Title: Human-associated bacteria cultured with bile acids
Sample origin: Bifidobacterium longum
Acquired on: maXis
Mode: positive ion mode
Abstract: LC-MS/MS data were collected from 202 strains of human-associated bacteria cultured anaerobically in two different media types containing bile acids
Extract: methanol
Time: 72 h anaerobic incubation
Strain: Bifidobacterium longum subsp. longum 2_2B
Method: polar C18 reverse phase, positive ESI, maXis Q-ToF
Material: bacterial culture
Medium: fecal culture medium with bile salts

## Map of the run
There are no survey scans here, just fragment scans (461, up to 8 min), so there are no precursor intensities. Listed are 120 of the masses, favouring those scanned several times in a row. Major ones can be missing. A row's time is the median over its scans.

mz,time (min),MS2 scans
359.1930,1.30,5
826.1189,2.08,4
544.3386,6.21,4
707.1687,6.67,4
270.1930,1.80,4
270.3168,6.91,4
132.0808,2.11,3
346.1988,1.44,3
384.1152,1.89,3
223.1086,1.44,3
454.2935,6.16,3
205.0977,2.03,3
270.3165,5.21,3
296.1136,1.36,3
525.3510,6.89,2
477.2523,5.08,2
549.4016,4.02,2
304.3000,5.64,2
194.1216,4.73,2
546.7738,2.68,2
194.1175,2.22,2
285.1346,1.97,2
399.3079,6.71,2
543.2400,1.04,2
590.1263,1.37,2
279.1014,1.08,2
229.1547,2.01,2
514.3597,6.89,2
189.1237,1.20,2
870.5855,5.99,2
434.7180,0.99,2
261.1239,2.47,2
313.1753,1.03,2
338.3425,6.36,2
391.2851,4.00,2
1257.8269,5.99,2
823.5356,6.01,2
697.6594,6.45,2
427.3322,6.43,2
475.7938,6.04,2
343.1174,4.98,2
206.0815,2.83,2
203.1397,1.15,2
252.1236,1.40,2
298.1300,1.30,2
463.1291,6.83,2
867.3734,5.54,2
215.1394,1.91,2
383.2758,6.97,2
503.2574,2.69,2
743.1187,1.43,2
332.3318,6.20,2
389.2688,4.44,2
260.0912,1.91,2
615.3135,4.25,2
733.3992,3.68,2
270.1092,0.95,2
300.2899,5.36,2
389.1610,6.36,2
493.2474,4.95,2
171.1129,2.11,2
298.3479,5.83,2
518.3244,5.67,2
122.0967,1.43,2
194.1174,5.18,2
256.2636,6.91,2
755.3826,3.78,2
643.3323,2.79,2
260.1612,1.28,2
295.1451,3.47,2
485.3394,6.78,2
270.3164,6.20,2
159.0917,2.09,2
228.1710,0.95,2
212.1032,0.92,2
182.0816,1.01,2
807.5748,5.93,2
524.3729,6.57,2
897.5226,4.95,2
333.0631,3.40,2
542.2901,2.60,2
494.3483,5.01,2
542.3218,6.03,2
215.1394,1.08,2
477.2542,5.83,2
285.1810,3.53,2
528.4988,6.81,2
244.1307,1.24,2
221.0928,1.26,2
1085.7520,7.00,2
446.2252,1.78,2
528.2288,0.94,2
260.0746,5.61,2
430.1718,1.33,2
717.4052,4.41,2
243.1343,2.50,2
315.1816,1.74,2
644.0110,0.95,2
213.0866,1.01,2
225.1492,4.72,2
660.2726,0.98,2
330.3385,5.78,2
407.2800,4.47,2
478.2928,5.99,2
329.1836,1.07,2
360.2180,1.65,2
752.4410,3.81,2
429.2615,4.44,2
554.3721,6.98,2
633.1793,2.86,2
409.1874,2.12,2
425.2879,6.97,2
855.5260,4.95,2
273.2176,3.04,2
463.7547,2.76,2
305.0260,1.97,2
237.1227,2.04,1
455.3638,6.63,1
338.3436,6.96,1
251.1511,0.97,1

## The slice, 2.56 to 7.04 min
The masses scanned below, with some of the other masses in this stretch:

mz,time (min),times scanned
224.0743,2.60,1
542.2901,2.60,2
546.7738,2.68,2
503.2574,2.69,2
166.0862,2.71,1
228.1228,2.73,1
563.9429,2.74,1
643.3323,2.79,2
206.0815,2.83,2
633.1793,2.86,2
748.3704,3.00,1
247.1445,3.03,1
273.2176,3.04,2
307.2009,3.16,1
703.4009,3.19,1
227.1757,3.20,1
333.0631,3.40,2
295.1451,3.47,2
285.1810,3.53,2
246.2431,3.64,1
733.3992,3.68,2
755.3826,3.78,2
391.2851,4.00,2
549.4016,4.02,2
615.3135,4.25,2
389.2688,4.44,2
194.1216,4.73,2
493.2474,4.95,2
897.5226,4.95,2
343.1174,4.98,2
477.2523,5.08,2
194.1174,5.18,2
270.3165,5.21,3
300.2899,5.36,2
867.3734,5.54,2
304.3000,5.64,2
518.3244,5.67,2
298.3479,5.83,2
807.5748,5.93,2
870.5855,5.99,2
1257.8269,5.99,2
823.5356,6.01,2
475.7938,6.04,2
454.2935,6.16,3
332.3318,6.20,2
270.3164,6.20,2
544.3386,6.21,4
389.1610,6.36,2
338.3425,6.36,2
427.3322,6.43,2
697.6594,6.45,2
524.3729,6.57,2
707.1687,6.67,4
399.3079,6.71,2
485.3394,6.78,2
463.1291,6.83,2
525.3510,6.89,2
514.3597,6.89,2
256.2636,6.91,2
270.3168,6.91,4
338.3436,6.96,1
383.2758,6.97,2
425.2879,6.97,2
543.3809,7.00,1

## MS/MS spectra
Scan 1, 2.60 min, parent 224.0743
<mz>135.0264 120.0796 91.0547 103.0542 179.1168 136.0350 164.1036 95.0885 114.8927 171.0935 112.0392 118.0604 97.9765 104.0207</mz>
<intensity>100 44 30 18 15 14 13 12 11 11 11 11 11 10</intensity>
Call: Best ion formula, uncertain: C11H14NO2S+.
Candidates for C11H13NO2S [M+H]+, with the chance of each:
  0.39 2-benzyl-1,3-thiazolidine-4-carboxylic acid, O=C(O)C1CSC(Cc2ccccc2)N1
  0.21 2-(4-methylphenyl)-1,3-thiazolidine-4-carboxylic acid, Cc1ccc(C2NC(C(=O)O)CS2)cc1
  0.04 2-(2-methylphenyl)-1,3-thiazolidine-4-carboxylic acid, Cc1ccccc1C1NC(C(=O)O)CS1
  0.36 not listed
Peak assignments:
  91.0547 C7H7+
  103.0542 C8H7+
  112.0392 C5H6NO2+
  135.0264 C8H7S+ (loss of C3H7NO2)
  136.0350 C8H8S+•

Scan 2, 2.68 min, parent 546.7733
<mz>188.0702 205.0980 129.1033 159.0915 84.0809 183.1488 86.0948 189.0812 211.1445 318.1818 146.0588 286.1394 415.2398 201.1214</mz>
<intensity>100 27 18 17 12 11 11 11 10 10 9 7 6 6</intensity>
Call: Small ions: 159.0915 C10H11N2+, 84.0809 C5H10N+. Possible markers: 159.0915 (tryptophan immonium).

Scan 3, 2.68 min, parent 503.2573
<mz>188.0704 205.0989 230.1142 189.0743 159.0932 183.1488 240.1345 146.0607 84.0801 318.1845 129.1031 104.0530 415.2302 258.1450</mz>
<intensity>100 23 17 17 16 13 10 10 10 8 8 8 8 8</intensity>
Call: Small ions: 129.1031 C6H13N2O+, 84.0801 C5H10N+.

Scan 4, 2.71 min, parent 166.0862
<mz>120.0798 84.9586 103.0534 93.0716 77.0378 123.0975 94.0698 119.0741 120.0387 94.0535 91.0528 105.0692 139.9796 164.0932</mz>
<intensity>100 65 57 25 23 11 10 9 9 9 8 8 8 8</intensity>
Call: Tentatively Phenylalanine, NC(Cc1ccccc1)C(=O)O or a related isomer (C9H11NO2, [M+H]+).
Candidates for C9H11NO2 [M+H]+, with the chance of each:
  0.42 Phenylalanine, NC(Cc1ccccc1)C(=O)O
  0.58 not listed
Peak assignments:
  77.0378 C6H5+ (loss of C3H7NO2)
  103.0534 C8H7+ (loss of CH5NO2)
  105.0692 C8H9+ (loss of CH3NO2)
  120.0798 C8H10N+ (loss of CH2O2)

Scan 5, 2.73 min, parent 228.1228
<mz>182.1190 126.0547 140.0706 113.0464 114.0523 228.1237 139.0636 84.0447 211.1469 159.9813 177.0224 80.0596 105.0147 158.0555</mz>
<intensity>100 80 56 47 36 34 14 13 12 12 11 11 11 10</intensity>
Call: Best ion formula, uncertain: C11H18NO4+.
Peak assignments:
  84.0447 C4H6NO+
  126.0547 C6H8NO2+
  139.0636 C7H9NO2+•
  140.0706 C7H10NO2+ (loss of C4H8O2)
  228.1237 precursor

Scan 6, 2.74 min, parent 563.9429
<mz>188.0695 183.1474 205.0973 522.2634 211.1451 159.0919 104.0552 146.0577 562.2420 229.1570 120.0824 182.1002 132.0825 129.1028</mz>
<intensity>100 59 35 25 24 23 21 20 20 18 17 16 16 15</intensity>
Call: Small ions: 159.0919 C10H11N2+, 129.1028 C6H13N2O+. Possible markers: 159.0919 (tryptophan immonium).

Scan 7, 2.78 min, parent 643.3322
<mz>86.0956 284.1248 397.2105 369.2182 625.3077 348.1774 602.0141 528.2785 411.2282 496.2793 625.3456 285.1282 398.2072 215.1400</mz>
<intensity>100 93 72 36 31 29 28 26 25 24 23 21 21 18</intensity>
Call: Small ions: 86.0956 C5H12N+. Possible markers: 86.0956 (leucine or isoleucine immonium).

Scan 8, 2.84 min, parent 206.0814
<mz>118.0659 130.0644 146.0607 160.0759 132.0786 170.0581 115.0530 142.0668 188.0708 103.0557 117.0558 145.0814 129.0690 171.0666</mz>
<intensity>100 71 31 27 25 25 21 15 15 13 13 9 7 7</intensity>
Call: [M+H]+ of C11H11NO3, probably Indolelactic acid, O=C(O)C(O)Cc1c[nH]c2ccccc12. Likely class: Indoles and derivatives. A better scan would help confirm this.
Candidates for C11H11NO3 [M+H]+, with the chance of each:
  0.83 Indolelactic acid, O=C(O)C(O)Cc1c[nH]c2ccccc12
  0.17 not listed
Peak assignments:
  118.0659 C8H8N+ (*c1c[nH]c2ccccc12)
  129.0690 C10H9+ (loss of CH3NO3)
  130.0644 C9H8N+ indolylmethyl (quinolinium)
  146.0607 C9H8NO+ (loss of C2H4O2)
  160.0759 C10H10NO+ (loss of CH2O2)
  188.0708 C11H10NO2+ (loss of H2O)

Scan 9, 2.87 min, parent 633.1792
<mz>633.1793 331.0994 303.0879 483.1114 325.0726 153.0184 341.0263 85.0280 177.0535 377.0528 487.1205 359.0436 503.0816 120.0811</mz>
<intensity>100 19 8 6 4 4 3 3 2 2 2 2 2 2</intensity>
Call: Likely Hesperidin, COc1ccc(C2CC(=O)c3c(O)cc(OC4OC(COC5OC(C)C(O)C(O)C5O)C(O)C(O)C4O)cc3O2)cc1O or a close isomer (C28H34O15, [M+Na]+).
Candidates for C28H34O15 [M+Na]+, with the chance of each:
  0.30 Hesperidin, COc1ccc(C2CC(=O)c3c(O)cc(OC4OC(COC5OC(C)C(O)C(O)C5O)C(O)C(O)C4O)cc3O2)cc1O
  0.10 Neohesperidin, COc1ccc(C2CC(=O)c3c(O)cc(OC4OC(CO)C(O)C(O)C4OC4OC(C)C(O)C(O)C4O)cc3O2)cc1O
  0.04 COc1cc(C2CC(=O)c3c(O)cc(OC4OC(CO)C(O)C(O)C4OC4OC(C)C(O)C(O)C4O)cc3O2)ccc1O
  0.56 not listed
Peak assignments:
  85.0280 C4H5O2+
  153.0184 C7H5O4+
  303.0879 C16H15O6+
  325.0726 C9H18NaO11+
  331.0994 C12H20NaO9+
  341.0263 C15H10NaO8+
  487.1205 C22H24NaO11+
  503.0816 C21H20NaO13+
  633.1793 precursor

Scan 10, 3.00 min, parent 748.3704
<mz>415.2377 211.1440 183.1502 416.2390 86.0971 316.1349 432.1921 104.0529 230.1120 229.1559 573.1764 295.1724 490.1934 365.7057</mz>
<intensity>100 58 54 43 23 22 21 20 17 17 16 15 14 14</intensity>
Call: Best ion formula, uncertain: C35H54N7O9S+.
Candidates for C35H53N7O9S [M+H]+, with the chance of each:
  0.22 CSCCC(NC(=O)C(NC(=O)C(N)C(C)O)C(C)O)C(=O)N1CCCC1C(=O)NC(CC(C)C)C(=O)NC(Cc1c[nH]c2ccccc12)C(=O)O
  0.78 not listed
Peak assignments:
  86.0971 C5H12N+
  104.0529 C4H10NS+
  183.1502 C10H19N2O+
  211.1440 C11H19N2O2+
  229.1559 C11H21N2O3+
  490.1934 C22H28N5O8+
  573.1764 C27H31N3O9S+•

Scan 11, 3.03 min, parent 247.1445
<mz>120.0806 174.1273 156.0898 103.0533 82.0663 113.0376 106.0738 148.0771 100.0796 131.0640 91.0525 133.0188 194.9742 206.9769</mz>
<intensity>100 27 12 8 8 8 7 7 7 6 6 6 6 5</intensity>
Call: Best ion formula, uncertain: C14H19N2O2+. Likely class: Carboxylic acids and derivatives.
Peak assignments:
  103.0533 C8H7+
  113.0376 C9H5+
  120.0806 C8H10N+
  174.1273 C12H16N+ (loss of C2H3NO2)

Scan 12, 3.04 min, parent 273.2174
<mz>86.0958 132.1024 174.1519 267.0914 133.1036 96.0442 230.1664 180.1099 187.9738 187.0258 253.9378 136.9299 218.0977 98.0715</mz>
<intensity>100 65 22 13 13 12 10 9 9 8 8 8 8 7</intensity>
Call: Best ion formula, uncertain: C14H29N2O3+. Likely class: Carboxylic acids and derivatives.
Candidates for C14H28N2O3 [M+H]+, with the chance of each:
  0.07 2-(heptylcarbamoylamino)-4-methylpentanoic acid, CCCCCCCNC(=O)NC(CC(C)C)C(=O)O
  0.06 2-(heptan-2-ylcarbamoylamino)-4-methylpentanoic acid, CCCCCC(C)NC(=O)NC(CC(C)C)C(=O)O
  0.06 2-(4-methylhexan-2-ylcarbamoylamino)hexanoic acid, CCCCC(NC(=O)NC(C)CC(C)CC)C(=O)O
  0.05 2-(5-methylhexylcarbamoylamino)hexanoic acid, CCCCC(NC(=O)NCCCCC(C)C)C(=O)O
  0.05 2-(heptan-2-ylcarbamoylamino)hexanoic acid, CCCCCC(C)NC(=O)NC(CCCC)C(=O)O
  0.71 not listed
Peak assignments:
  86.0958 C5H12N+
  96.0442 C5H6NO+
  132.1024 C6H14NO2+

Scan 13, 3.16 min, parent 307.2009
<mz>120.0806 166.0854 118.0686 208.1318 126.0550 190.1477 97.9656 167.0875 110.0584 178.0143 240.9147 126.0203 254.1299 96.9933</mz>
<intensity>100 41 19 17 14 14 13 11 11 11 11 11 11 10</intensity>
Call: Best ion formula, uncertain: C17H27N2O3+. Likely class: Carboxylic acids and derivatives.
Peak assignments:
  120.0806 C8H10N+
  126.0550 C6H8NO2+
  166.0854 C9H12NO2+

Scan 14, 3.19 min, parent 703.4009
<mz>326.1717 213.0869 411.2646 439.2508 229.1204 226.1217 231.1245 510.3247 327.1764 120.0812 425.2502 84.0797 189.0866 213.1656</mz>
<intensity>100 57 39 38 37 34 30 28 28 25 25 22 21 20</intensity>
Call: Small ions: 120.0812 C8H10N+. Possible markers: 120.0812 (phenylalanine immonium).

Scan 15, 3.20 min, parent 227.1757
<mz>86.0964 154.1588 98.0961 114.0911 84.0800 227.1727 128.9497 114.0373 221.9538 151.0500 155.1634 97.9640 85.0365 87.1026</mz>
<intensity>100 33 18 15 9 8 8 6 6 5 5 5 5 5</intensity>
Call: Best ion formula, uncertain: C12H23N2O2+. Likely class: Carboxylic acids and derivatives.
Peak assignments:
  84.0800 C5H10N+
  86.0964 C5H12N+
  98.0961 C6H12N+
  114.0911 C6H12NO+
  154.1588 C10H20N+ (loss of C2H3NO2)
  227.1727 precursor

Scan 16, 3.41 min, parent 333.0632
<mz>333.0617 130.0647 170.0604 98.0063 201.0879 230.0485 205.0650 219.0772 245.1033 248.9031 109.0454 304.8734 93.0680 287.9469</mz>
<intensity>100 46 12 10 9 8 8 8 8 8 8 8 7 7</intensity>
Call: Tentatively Sulfadimethoxine, COc1cc(NS(=O)(=O)c2ccc(N)cc2)nc(OC)n1 or a related isomer (C12H14N4O4S, [M+Na]+). This ion alone may not settle the call.
Peak assignments:
  98.0063 C4H4NS+
  130.0647 C9H8N+
  219.0772 C11H11N2O3+
  230.0485 C9H12NO4S+
  245.1033 C12H13N4O2+ (loss of HNaO2S)
  333.0617 precursor

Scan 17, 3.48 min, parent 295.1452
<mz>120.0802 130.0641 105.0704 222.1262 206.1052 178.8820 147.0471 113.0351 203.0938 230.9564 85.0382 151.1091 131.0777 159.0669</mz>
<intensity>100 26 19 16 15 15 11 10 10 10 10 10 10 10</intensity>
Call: Ion C18H19N2O2+, likely [M+H]+ of C18H18N2O2; structure open. A better scan would help confirm this.
Peak assignments:
  105.0704 C8H9+
  113.0351 C4H5N2O2+
  120.0802 C8H10N+
  203.0938 C12H13NO2+•
  206.1052 C11H14N2O2+•

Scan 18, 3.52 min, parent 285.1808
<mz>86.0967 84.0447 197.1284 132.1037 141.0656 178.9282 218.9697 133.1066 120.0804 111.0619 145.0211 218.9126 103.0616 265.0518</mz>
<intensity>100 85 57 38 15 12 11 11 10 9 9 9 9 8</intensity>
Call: Ion C14H25N2O4+, likely [M+H]+ of C14H24N2O4; structure open. Likely class: Carboxylic acids and derivatives.
Peak assignments:
  84.0447 C4H6NO+
  86.0967 C5H12N+
  120.0804 C8H10N+
  141.0656 C6H9N2O2+
  197.1284 C10H17N2O2+ (loss of C4H8O2)

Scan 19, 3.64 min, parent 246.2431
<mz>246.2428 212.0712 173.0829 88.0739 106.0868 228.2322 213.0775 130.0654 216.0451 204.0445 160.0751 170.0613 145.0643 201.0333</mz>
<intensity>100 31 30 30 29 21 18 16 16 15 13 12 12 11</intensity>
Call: Best ion formula, uncertain: C14H32NO2+. Some main peaks are unassigned, so the spectrum may be mixed.

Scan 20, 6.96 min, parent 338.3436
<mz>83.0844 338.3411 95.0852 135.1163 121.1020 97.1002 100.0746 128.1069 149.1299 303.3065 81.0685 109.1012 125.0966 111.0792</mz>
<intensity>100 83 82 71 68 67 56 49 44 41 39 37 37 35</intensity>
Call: The ion is C22H44NO+. Likely class: Fatty Acyls.
Peak assignments:
  95.0852 C7H11+
  97.1002 C7H13+
  109.1012 C8H13+
  121.1020 C9H13+
  125.0966 C8H13O+
  128.1069 C7H14NO+
  135.1163 C10H15+
  338.3411 precursor

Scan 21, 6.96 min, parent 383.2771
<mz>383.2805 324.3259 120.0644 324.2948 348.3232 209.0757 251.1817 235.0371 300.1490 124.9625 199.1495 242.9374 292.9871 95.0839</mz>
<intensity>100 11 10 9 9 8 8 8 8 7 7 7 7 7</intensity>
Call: Best ion formula, uncertain: C22H39O5+. A better scan would help confirm this.

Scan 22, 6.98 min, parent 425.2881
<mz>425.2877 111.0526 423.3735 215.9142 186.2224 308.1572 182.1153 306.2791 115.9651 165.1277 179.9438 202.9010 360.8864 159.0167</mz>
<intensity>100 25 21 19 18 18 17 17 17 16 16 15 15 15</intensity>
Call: Best ion formula, uncertain: C22H42NaO6+. A better scan would help confirm this. Some main peaks are unassigned, so the spectrum may be mixed.

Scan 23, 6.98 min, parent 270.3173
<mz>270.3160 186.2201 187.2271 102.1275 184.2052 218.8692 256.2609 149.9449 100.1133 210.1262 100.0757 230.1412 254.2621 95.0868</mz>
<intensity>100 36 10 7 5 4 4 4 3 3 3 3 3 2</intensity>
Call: The ion is C18H40N+. A better scan would help confirm this.

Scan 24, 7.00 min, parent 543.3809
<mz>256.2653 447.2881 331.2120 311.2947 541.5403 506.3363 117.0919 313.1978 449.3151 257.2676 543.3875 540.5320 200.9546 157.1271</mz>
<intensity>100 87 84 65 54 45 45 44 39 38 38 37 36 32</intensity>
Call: Small ions: 117.0919 C6H13O2+.

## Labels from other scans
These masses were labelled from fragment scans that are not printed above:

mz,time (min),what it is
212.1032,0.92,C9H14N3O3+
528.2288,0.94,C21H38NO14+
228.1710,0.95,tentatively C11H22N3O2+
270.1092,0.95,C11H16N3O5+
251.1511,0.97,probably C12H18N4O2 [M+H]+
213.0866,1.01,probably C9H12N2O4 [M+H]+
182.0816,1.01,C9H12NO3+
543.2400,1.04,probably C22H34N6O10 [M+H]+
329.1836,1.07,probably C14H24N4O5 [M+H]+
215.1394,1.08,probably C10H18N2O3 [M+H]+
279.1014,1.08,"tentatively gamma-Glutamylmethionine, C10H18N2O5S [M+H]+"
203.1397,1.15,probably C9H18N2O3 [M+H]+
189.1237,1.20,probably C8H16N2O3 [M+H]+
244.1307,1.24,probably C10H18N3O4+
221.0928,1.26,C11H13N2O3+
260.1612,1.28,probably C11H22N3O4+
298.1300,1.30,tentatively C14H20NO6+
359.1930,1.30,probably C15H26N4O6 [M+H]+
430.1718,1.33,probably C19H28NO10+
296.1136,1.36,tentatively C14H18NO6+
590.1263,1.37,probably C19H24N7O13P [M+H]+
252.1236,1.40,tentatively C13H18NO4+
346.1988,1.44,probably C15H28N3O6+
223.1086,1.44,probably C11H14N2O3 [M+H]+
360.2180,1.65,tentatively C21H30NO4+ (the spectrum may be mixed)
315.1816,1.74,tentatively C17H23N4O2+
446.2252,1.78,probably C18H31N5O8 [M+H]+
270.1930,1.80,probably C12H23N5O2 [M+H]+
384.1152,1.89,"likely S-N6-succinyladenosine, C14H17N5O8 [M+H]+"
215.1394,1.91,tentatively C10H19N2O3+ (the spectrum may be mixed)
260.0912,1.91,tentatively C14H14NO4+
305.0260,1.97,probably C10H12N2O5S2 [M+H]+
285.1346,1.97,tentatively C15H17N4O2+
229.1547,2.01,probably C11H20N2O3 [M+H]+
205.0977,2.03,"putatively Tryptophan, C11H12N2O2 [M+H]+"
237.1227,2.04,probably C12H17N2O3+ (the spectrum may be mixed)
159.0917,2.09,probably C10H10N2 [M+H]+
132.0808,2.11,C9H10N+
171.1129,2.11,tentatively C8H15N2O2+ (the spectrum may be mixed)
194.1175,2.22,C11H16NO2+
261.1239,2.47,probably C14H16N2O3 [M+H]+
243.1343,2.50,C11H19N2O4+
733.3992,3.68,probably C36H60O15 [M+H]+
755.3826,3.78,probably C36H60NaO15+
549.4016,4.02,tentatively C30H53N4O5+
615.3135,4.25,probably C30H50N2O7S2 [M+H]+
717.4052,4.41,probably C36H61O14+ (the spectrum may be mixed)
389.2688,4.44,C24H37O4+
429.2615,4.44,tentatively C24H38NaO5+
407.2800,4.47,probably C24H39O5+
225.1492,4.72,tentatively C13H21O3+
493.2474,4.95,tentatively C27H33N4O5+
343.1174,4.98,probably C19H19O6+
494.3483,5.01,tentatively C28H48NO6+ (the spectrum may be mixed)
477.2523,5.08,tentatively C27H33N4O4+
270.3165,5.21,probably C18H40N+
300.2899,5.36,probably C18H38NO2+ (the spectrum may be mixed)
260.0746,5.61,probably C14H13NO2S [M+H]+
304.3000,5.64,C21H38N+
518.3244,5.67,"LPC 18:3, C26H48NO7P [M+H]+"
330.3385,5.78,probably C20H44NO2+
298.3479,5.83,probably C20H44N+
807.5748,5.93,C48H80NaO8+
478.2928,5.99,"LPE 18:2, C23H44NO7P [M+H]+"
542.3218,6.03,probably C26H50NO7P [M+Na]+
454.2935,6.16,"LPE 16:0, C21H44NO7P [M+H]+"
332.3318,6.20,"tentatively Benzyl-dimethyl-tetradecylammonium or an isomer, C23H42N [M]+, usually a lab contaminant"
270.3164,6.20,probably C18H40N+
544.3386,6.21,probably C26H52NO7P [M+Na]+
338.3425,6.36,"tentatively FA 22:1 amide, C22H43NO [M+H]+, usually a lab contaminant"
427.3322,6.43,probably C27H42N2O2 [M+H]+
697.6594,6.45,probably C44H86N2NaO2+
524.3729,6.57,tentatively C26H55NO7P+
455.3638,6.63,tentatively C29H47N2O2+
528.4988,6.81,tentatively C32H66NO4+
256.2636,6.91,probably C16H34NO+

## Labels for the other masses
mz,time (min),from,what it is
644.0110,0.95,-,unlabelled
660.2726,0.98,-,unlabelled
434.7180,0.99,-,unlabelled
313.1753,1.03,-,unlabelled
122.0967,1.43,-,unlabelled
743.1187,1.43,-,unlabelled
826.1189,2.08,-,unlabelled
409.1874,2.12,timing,probably [2M+H]+ of the molecule that gives 205.0977 (putatively Tryptophan)
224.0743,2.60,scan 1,tentatively C11H14NO2S+
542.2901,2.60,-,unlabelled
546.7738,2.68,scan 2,unlabelled
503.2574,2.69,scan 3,unlabelled
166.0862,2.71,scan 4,"tentatively Phenylalanine or an isomer, C9H11NO2 [M+H]+"
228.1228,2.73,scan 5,tentatively C11H18NO4+
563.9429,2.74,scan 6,unlabelled
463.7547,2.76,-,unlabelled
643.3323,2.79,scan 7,unlabelled
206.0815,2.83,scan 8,"likely Indolelactic acid, C11H11NO3 [M+H]+"
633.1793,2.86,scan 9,"likely Hesperidin or an isomer, C28H34O15 [M+Na]+"
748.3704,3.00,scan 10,tentatively C35H54N7O9S+
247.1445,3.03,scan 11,tentatively C14H19N2O2+
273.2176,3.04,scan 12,tentatively C14H29N2O3+
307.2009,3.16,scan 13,tentatively C17H27N2O3+
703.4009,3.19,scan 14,unlabelled
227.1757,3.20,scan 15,tentatively C12H23N2O2+
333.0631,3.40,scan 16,"tentatively Sulfadimethoxine or an isomer, C12H14N4O4S [M+Na]+, often an added standard"
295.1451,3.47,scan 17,probably C18H18N2O2 [M+H]+
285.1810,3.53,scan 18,probably C14H24N2O4 [M+H]+
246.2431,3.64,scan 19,tentatively C14H32NO2+ (the spectrum may be mixed)
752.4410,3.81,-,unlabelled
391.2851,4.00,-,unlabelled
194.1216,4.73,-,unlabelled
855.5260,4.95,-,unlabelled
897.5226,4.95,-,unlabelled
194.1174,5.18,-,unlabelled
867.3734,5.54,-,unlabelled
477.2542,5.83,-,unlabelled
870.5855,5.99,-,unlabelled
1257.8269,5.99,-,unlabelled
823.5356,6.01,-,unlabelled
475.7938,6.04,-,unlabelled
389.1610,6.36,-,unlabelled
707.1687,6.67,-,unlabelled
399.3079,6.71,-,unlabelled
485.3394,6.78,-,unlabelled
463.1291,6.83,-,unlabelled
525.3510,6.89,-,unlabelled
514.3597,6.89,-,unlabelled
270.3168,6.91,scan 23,probably C18H40N+
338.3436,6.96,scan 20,C22H44NO+
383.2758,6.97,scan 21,tentatively C22H39O5+
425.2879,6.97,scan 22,tentatively C22H42NaO6+ (the spectrum may be mixed)
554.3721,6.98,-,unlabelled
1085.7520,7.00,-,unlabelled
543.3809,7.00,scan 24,unlabelled

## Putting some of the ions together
- At 2.03 min, 2 masses probably come from one molecule, putatively Tryptophan (C11H12N2O2): 205.0977 [M+H]+ and 409.1874 [2M+H]+.